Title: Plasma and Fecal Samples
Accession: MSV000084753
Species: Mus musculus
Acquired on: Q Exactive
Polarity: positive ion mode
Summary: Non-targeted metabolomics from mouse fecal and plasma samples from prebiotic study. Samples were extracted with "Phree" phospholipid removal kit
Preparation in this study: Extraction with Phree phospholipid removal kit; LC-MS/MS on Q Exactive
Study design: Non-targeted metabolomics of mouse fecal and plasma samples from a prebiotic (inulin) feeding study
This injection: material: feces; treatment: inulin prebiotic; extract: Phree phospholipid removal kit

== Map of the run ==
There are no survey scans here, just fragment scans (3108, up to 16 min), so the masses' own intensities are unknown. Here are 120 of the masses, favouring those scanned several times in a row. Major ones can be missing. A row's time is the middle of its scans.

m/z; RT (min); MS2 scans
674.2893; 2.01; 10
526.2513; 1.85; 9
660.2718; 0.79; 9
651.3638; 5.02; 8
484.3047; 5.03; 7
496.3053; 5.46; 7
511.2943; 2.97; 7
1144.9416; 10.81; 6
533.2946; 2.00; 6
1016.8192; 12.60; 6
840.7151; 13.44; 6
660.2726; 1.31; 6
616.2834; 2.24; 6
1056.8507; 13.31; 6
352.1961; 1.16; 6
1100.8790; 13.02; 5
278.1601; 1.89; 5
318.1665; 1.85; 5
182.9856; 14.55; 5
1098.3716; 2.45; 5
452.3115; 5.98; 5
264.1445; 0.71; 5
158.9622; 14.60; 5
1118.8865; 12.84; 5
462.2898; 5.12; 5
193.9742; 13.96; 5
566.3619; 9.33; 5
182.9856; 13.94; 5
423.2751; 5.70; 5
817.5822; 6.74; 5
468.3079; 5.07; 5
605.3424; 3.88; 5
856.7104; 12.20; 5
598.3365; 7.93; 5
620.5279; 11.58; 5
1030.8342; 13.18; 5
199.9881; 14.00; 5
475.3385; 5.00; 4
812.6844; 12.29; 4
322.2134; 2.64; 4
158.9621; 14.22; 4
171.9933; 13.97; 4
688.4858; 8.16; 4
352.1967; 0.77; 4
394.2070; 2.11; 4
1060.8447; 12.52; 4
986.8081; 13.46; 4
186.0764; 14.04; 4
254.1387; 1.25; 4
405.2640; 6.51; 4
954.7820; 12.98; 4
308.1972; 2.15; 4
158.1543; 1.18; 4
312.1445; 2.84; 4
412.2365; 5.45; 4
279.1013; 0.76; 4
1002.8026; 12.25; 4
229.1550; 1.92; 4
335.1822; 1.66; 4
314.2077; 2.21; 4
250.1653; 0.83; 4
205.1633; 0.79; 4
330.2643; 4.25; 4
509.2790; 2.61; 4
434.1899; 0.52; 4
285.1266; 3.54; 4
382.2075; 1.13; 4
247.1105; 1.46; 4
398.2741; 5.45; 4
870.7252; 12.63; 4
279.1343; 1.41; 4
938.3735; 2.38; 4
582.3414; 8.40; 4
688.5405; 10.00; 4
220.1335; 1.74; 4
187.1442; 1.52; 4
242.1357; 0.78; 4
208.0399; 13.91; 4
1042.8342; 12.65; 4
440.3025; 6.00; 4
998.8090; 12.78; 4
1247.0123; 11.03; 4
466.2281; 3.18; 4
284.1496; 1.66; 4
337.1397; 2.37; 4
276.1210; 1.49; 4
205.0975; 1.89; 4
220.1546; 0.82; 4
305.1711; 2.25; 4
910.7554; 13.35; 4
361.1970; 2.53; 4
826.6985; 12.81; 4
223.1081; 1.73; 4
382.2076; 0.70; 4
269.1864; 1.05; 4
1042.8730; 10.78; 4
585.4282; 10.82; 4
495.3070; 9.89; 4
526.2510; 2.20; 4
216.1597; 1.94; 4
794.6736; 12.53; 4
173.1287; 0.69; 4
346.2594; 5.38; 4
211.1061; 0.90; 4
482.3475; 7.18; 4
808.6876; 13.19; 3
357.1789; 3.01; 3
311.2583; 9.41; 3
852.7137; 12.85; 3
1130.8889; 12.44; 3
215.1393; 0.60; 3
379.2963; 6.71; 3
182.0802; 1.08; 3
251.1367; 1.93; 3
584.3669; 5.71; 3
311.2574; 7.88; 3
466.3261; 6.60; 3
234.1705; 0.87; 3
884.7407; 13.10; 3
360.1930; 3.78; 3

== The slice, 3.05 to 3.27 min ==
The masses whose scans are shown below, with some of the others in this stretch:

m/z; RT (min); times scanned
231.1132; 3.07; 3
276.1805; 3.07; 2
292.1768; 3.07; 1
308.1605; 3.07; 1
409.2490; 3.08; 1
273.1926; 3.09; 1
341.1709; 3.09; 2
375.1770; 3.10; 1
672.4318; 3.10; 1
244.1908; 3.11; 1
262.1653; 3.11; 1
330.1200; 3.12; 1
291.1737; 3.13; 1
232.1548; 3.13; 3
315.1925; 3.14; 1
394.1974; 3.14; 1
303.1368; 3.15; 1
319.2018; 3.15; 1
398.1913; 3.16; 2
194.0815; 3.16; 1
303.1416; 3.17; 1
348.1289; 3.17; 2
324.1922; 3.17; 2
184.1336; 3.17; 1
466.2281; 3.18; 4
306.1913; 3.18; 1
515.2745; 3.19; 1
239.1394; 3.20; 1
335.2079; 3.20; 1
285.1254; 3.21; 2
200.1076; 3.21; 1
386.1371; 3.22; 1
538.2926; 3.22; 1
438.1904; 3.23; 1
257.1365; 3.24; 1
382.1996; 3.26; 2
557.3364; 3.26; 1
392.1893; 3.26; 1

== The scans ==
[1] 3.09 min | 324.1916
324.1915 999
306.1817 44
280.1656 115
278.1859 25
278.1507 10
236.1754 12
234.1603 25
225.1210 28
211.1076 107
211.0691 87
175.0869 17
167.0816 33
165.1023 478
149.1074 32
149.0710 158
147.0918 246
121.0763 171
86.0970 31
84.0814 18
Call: Likely formula C16H25N3O4 ([M+H]+, ion C16H26N3O4+). Confidence 0.80. Class: Carboxylic acids and derivatives.
Annotated peaks: 324.1915 C16H26N3O4+ (precursor); 306.1817 C16H24N3O3+ (loss of H2O); 280.1656 C14H22N3O3+ (loss of C2H4O); 278.1859 C15H24N3O2+ (loss of CH2O2); 234.1603 C13H20N3O+ (loss of C3H6O3); 211.1076 C10H15N2O3+; 167.0816 C8H11N2O2+; 165.1023 C9H13N2O+; 149.1074 C9H13N2+; 149.0710 C8H9N2O+; 147.0918 C9H11N2+; 121.0763 C7H9N2+; 86.0970 C5H12N+

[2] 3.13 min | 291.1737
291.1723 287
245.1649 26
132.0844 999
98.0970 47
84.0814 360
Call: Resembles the [M+H]+ spectrum of Met-Leu (CSCCC(N)C(=O)NC(CC(C)C)C(=O)O, m/z 263.1424); the precursor differs by +C2H4. Likely C13H26N2O3S, observed as [M+H]+. The link is tentative.
Annotated peaks: 291.1723 C13H27N2O3S+ (precursor); 132.0844 C6H14NS+; 98.0970 C6H12N+; 84.0814 C5H10N+

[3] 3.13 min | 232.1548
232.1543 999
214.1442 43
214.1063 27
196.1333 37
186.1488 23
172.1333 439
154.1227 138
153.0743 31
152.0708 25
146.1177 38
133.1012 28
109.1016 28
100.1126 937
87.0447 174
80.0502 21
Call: Ion formula C11H22NO4+; adduct and structure open. Confidence 0.99. Class: Carboxylic acids and derivatives.
Annotated peaks: 232.1543 C11H22NO4+ (precursor); 214.1442 C11H20NO3+ (loss of H2O); 172.1333 C9H18NO2+ (loss of C2H4O2); 154.1227 C9H16NO+ (loss of C2H6O3); 146.1177 C7H16NO2+ (loss of C4H6O2); 100.1126 C6H14N+; 87.0447 C4H7O2+

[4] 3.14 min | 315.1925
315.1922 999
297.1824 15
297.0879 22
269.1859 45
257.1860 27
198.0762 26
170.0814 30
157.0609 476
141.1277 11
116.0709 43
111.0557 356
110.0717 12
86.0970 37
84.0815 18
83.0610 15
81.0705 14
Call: Tentative composition C15H27N2O5+. This scan alone may not settle the call. Confidence 0.65.
Annotated peaks: 315.1922 C15H27N2O5+ (precursor); 269.1859 C14H25N2O3+ (loss of CH2O2); 257.1860 C13H25N2O3+ (loss of C2H2O2); 198.0762 C9H12NO4+; 170.0814 C8H12NO3+; 157.0609 C6H9N2O3+; 116.0709 C5H10NO2+; 111.0557 C5H7N2O+; 86.0970 C5H12N+

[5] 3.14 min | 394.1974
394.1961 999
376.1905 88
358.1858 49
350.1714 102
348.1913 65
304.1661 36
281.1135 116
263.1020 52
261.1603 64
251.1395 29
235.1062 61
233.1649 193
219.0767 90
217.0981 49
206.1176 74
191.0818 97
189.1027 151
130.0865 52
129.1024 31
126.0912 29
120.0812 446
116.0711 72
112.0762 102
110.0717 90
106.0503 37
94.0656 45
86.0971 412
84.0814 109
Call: Likely formula C19H27N3O6 ([M+H]+, ion C19H28N3O6+). Confidence 0.91.
Possible structures for C19H27N3O6 [M+H]+ (probability): 0.08 Leu-Phe-Asp, CC(C)CC(N)C(=O)NC(Cc1ccccc1)C(=O)NC(CC(=O)O)C(=O)O; 0.03 CC(C)CC(N)C(=O)N(C(=O)C(N)Cc1ccccc1)C(CC(=O)O)C(=O)O; 0.89 other
Annotated peaks: 394.1961 C19H28N3O6+ (precursor); 350.1714 C17H24N3O5+ (loss of C2H4O); 348.1913 C18H26N3O4+ (loss of CH2O2); 304.1661 C16H22N3O3+ (loss of C3H6O3); 281.1135 C13H17N2O5+; 263.1020 C13H15N2O4+; 261.1603 C15H21N2O2+; 251.1395 C13H19N2O3+; 233.1649 C14H21N2O+; 219.0767 C11H11N2O3+; 217.0981 C12H13N2O2+; 206.1176 C12H16NO2+; 191.0818 C10H11N2O2+; 189.1027 C11H13N2O+; 130.0865 C6H12NO2+; 129.1024 C6H13N2O+; 126.0912 C7H12NO+; 120.0812 C8H10N+; 116.0711 C5H10NO2+; 112.0762 C6H10NO+; 110.0717 C5H8N3+; 106.0503 C3H8NO3+; 94.0656 C6H8N+; 86.0971 C5H12N+; 84.0814 C5H10N+

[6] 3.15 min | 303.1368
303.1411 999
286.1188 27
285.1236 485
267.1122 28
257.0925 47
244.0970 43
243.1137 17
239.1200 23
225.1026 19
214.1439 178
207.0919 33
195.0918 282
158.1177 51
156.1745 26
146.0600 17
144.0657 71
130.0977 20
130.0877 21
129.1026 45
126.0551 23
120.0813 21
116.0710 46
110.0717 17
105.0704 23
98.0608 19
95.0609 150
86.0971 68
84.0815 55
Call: Low-mass fragments fit 156.1745 C10H22N+, 144.0657 C6H10NO3+, 129.1026 C6H13N2O+, 116.0710 C5H10NO2+, 95.0609 C5H7N2+, 86.0971 C5H12N+, 84.0815 C5H10N+. No confident formula. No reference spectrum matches.

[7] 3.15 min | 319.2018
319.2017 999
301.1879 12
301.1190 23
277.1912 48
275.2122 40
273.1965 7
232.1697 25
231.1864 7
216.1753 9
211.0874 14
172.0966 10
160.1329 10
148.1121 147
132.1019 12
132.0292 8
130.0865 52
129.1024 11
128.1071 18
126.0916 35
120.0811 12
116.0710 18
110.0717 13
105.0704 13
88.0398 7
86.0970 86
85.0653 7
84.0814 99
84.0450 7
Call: Likely formula C18H26N2O3 ([M+H]+, ion C18H27N2O3+). Confidence 0.77.
Annotated peaks: 319.2017 C18H27N2O3+ (precursor); 277.1912 C16H25N2O2+ (loss of C2H2O); 275.2122 C17H27N2O+ (loss of CO2); 273.1965 C17H25N2O+ (loss of CH2O2); 232.1697 C15H22NO+ (loss of C3H5NO2); 231.1864 C15H23N2+ (loss of C3H4O3); 216.1753 C15H22N+; 172.0966 C8H14NO3+; 160.1329 C8H18NO2+; 148.1121 C10H14N+; 132.1019 C6H14NO2+; 130.0865 C6H12NO2+; 129.1024 C6H13N2O+; 128.1071 C7H14NO+; 126.0916 C7H12NO+; 120.0811 C8H10N+; 116.0710 C5H10NO2+; 105.0704 C8H9+; 88.0398 C3H6NO2+; 86.0970 C5H12N+; 85.0653 C5H9O+; 84.0814 C5H10N+; 84.0450 C4H6NO+

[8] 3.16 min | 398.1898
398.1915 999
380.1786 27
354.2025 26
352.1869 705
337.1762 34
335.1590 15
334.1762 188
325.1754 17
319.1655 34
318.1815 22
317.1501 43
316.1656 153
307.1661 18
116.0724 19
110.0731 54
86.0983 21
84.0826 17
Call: Tentative composition C18H28N3O7+. Confidence 0.64.
Annotated peaks: 398.1915 C18H28N3O7+ (precursor); 352.1869 C17H26N3O5+ (loss of CH2O2); 337.1762 C17H25N2O5+ (loss of CH3NO2); 334.1762 C17H24N3O4+ (loss of CH2O2 + H2O); 319.1655 C17H23N2O4+ (loss of CH5NO3); 317.1501 C17H21N2O4+; 316.1656 C17H22N3O3+

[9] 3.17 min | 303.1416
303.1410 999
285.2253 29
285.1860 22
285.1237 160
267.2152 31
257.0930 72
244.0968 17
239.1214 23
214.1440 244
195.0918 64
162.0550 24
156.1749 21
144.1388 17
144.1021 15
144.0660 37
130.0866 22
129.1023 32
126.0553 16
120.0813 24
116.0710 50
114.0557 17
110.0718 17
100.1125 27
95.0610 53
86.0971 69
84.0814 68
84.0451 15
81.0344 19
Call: Low-mass fragments fit 144.1388 C8H18NO+, 144.1021 C7H14NO2+, 144.0660 C6H10NO3+, 130.0866 C6H12NO2+, 126.0553 C6H8NO2+, 120.0813 C8H10N+, 116.0710 C5H10NO2+, 114.0557 C5H8NO2+, 100.1125 C6H14N+, 95.0610 C5H7N2+, 86.0971 C5H12N+, 84.0814 C5H10N+, 84.0451 C4H6NO+, 81.0344 C5H5O+. Commonly read as 86.0971 (leucine or isoleucine immonium), 84.0814 (lysine or pipecolate immonium), though other structures fit. No confident formula. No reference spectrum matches.

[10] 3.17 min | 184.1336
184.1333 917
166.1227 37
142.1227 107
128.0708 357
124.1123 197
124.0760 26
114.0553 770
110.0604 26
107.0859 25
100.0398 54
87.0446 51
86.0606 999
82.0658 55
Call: Ion formula C10H18NO2+; adduct and structure open. Confidence 0.99.
Annotated peaks: 184.1333 C10H18NO2+ (precursor); 142.1227 C8H16NO+ (loss of C2H2O); 128.0708 C6H10NO2+ (loss of C4H8); 124.1123 C8H14N+ (loss of C2H4O2); 114.0553 C5H8NO2+ (loss of C5H10); 100.0398 C4H6NO2+ (loss of C6H12); 87.0446 C4H7O2+ (loss of C6H11N); 86.0606 C4H8NO+ (loss of C6H10O); 82.0658 C5H8N+

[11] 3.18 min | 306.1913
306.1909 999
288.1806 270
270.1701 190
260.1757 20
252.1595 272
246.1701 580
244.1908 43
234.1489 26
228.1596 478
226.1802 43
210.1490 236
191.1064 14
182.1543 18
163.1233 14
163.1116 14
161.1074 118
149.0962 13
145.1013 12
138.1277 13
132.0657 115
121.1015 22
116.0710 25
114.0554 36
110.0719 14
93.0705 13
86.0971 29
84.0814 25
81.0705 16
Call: Likely formula C14H27NO6 ([M+H]+, ion C14H28NO6+). Confidence 0.96.
Annotated peaks: 306.1909 C14H28NO6+ (precursor); 288.1806 C14H26NO5+ (loss of H2O); 270.1701 C14H24NO4+ (loss of 2 H2O); 252.1595 C14H22NO3+ (loss of 3 H2O); 246.1701 C12H24NO4+ (loss of C2H4O2); 244.1908 C13H26NO3+ (loss of CH2O3); 234.1489 C14H20NO2+; 228.1596 C12H22NO3+ (loss of C2H6O3); 226.1802 C13H24NO2+ (loss of CH4O4); 210.1490 C12H20NO2+; 132.0657 C5H10NO3+; 116.0710 C5H10NO2+; 114.0554 C5H8NO2+; 86.0971 C5H12N+; 84.0814 C5H10N+

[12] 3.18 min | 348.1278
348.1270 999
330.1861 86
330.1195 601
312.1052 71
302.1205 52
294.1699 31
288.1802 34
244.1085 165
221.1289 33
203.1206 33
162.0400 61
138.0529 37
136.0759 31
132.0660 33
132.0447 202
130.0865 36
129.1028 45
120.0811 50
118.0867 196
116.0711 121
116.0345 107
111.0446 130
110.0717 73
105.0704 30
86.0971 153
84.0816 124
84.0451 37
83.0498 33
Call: Ranked ion formulas (unconfirmed): C14H22NO9+ 0.81. The first would be C14H21NO9 as [M+H]+. If C14H22NO9+: peaks explained: 330.1195 C14H20NO8+, 162.0400 C5H8NO5+, 136.0759 C8H10NO+, 132.0660 C5H10NO3+, 132.0447 C8H6NO+, 130.0865 C6H12NO2+, 120.0811 C8H10N+, 118.0867 C5H12NO2+, 116.0711 C5H10NO2+, 116.0345 C4H6NO3+, 111.0446 C6H7O2+, 105.0704 C8H9+, 86.0971 C5H12N+, 84.0816 C5H10N+, 84.0451 C4H6NO+, 83.0498 C5H7O+. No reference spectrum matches.

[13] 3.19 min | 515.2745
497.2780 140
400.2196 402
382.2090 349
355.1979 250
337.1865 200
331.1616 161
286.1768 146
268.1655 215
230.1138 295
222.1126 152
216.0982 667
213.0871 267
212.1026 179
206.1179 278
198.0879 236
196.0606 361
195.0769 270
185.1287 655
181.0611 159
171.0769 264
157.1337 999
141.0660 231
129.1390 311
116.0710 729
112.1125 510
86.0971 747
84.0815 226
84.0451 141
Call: Low-mass fragments fit 171.0769 C7H11N2O3+, 141.0660 C6H9N2O2+, 129.1390 C7H17N2+, 116.0710 C5H10NO2+, 112.1125 C7H14N+, 86.0971 C5H12N+, 84.0815 C5H10N+, 84.0451 C4H6NO+. Commonly read as 86.0971 (leucine or isoleucine immonium), 84.0815 (lysine or pipecolate immonium), though other structures fit. No confident formula. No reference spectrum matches.

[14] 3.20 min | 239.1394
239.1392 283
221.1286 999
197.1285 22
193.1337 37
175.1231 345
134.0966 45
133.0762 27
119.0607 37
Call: Likely formula C12H18N2O3 ([M+H]+, ion C12H19N2O3+). Confidence 0.83.
Annotated peaks: 239.1392 C12H19N2O3+ (precursor); 221.1286 C12H17N2O2+ (loss of H2O); 175.1231 C11H15N2+ (loss of CH2O2 + H2O); 134.0966 C9H12N+

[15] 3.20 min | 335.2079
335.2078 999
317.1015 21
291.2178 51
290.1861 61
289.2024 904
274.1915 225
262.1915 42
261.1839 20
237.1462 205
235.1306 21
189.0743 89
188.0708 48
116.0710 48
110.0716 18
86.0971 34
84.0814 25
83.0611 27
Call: Losses from the precursor: CH2O2 to 289.2024. Ranked ion formulas (unconfirmed): C17H27N4O3+ 0.62; C16H31O7+ 0.10. The first would be C17H26N4O3 as [M+H]+. If C17H27N4O3+: fragments: 291.2178 C16H27N4O+, 290.1861 C16H24N3O2+, 289.2024 C16H25N4O+, 274.1915 C16H24N3O+, 262.1915 C15H24N3O+, 188.0708 C11H10NO2+, 116.0710 C5H10NO2+. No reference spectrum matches.

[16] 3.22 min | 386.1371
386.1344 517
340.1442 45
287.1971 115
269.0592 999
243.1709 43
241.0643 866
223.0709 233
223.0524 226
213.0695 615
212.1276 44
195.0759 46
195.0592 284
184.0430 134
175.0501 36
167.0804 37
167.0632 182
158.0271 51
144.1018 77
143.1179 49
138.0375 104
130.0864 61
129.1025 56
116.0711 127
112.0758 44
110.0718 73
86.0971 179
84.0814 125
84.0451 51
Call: Low-mass fragments fit 130.0864 C6H12NO2+, 129.1025 C6H13N2O+, 116.0711 C5H10NO2+, 86.0971 C5H12N+, 84.0814 C5H10N+, 84.0451 C4H6NO+. Commonly read as 86.0971 (leucine or isoleucine immonium), though other structures fit. Ranked ion formulas (unconfirmed): C16H24N3O6S+ 0.19. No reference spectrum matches.

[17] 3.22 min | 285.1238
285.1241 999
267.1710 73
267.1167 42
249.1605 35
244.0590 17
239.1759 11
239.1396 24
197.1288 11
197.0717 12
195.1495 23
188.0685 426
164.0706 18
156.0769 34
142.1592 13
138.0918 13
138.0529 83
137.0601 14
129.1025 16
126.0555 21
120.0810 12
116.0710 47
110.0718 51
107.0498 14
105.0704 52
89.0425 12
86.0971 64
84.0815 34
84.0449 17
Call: Ion formula C16H17N2O3+; adduct and structure open. This scan alone may not settle the call.

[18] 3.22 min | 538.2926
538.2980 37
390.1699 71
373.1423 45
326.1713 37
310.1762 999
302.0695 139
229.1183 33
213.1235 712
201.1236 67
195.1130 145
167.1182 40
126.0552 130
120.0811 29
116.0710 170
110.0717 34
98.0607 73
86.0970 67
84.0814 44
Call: Low-mass fragments fit 126.0552 C6H8NO2+, 116.0710 C5H10NO2+, 98.0607 C5H8NO+, 86.0970 C5H12N+. No confident formula. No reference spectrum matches.

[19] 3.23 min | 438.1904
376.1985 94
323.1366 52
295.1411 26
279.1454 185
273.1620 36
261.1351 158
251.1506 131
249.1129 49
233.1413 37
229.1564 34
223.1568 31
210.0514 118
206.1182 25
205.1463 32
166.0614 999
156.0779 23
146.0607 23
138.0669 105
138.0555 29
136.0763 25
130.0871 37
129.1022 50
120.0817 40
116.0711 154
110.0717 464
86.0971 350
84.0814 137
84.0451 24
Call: Low-mass fragments fit 116.0711 C5H10NO2+, 86.0971 C5H12N+, 84.0814 C5H10N+. Commonly read as 86.0971 (leucine or isoleucine immonium), though other structures fit. No confident formula. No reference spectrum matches.

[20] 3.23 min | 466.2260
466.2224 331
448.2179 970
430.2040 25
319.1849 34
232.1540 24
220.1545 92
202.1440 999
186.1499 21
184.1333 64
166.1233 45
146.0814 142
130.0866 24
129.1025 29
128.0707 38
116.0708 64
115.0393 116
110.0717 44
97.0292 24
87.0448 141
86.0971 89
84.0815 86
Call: Ranked ion formulas (unconfirmed): C24H36NO6S+ 0.66. The first would be C24H35NO6S as [M+H]+. If C24H36NO6S+: peaks explained: 448.2179 C24H34NO5S+, 220.1545 C10H22NO4+, 202.1440 C10H20NO3+, 184.1333 C10H18NO2+, 166.1233 C10H16NO+, 146.0814 C6H12NO3+, 116.0708 C5H10NO2+, 115.0393 C5H7O3+, 87.0448 C4H7O2+, 86.0971 C5H12N+, 84.0815 C5H10N+. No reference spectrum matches.

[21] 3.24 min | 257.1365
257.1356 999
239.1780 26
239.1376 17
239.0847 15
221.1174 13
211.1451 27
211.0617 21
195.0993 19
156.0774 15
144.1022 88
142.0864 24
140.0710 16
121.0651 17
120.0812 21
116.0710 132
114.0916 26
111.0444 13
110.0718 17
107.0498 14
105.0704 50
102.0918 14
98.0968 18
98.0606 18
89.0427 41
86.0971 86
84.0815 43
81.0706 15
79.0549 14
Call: Low-mass fragments fit 120.0812 C8H10N+, 114.0916 C6H12NO+, 105.0704 C8H9+, 102.0918 C5H12NO+, 98.0968 C6H12N+, 98.0606 C5H8NO+, 86.0971 C5H12N+, 84.0815 C5H10N+, 81.0706 C6H9+, 79.0549 C6H7+. Commonly read as 120.0812 (phenylalanine immonium), 86.0971 (leucine or isoleucine immonium), 84.0815 (lysine or pipecolate immonium), though other structures fit. No confident formula. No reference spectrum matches.

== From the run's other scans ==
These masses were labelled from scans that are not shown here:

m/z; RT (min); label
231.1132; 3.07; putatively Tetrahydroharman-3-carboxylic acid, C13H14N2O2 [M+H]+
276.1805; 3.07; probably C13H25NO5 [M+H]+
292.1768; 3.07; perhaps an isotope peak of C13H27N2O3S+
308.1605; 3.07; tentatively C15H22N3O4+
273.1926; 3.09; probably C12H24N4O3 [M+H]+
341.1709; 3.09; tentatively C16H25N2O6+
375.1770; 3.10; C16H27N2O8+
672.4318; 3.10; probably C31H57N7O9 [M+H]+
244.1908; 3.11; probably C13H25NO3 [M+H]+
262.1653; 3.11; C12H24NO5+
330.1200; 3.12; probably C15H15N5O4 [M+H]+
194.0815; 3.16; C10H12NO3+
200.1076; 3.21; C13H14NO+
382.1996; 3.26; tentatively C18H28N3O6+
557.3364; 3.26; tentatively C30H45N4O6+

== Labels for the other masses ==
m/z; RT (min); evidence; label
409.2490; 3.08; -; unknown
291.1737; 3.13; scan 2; probably C13H26N2O3S [M+H]+
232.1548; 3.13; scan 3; C11H22NO4+
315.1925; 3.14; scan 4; tentatively C15H27N2O5+
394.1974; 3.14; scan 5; probably C19H27N3O6 [M+H]+
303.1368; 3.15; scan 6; unknown
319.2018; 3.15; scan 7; probably C18H26N2O3 [M+H]+
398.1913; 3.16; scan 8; tentatively C18H28N3O7+
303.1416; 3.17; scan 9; unknown
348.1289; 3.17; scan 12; unknown
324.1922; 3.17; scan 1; probably C16H25N3O4 [M+H]+
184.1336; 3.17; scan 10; C10H18NO2+
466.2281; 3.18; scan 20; unknown
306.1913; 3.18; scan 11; probably C14H27NO6 [M+H]+
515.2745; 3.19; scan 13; unknown
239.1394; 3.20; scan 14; probably C12H18N2O3 [M+H]+
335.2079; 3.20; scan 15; unknown
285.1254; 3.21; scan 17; probably C16H17N2O3+
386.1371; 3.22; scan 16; unknown
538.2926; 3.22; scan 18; unknown
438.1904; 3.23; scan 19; unknown
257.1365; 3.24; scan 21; unknown
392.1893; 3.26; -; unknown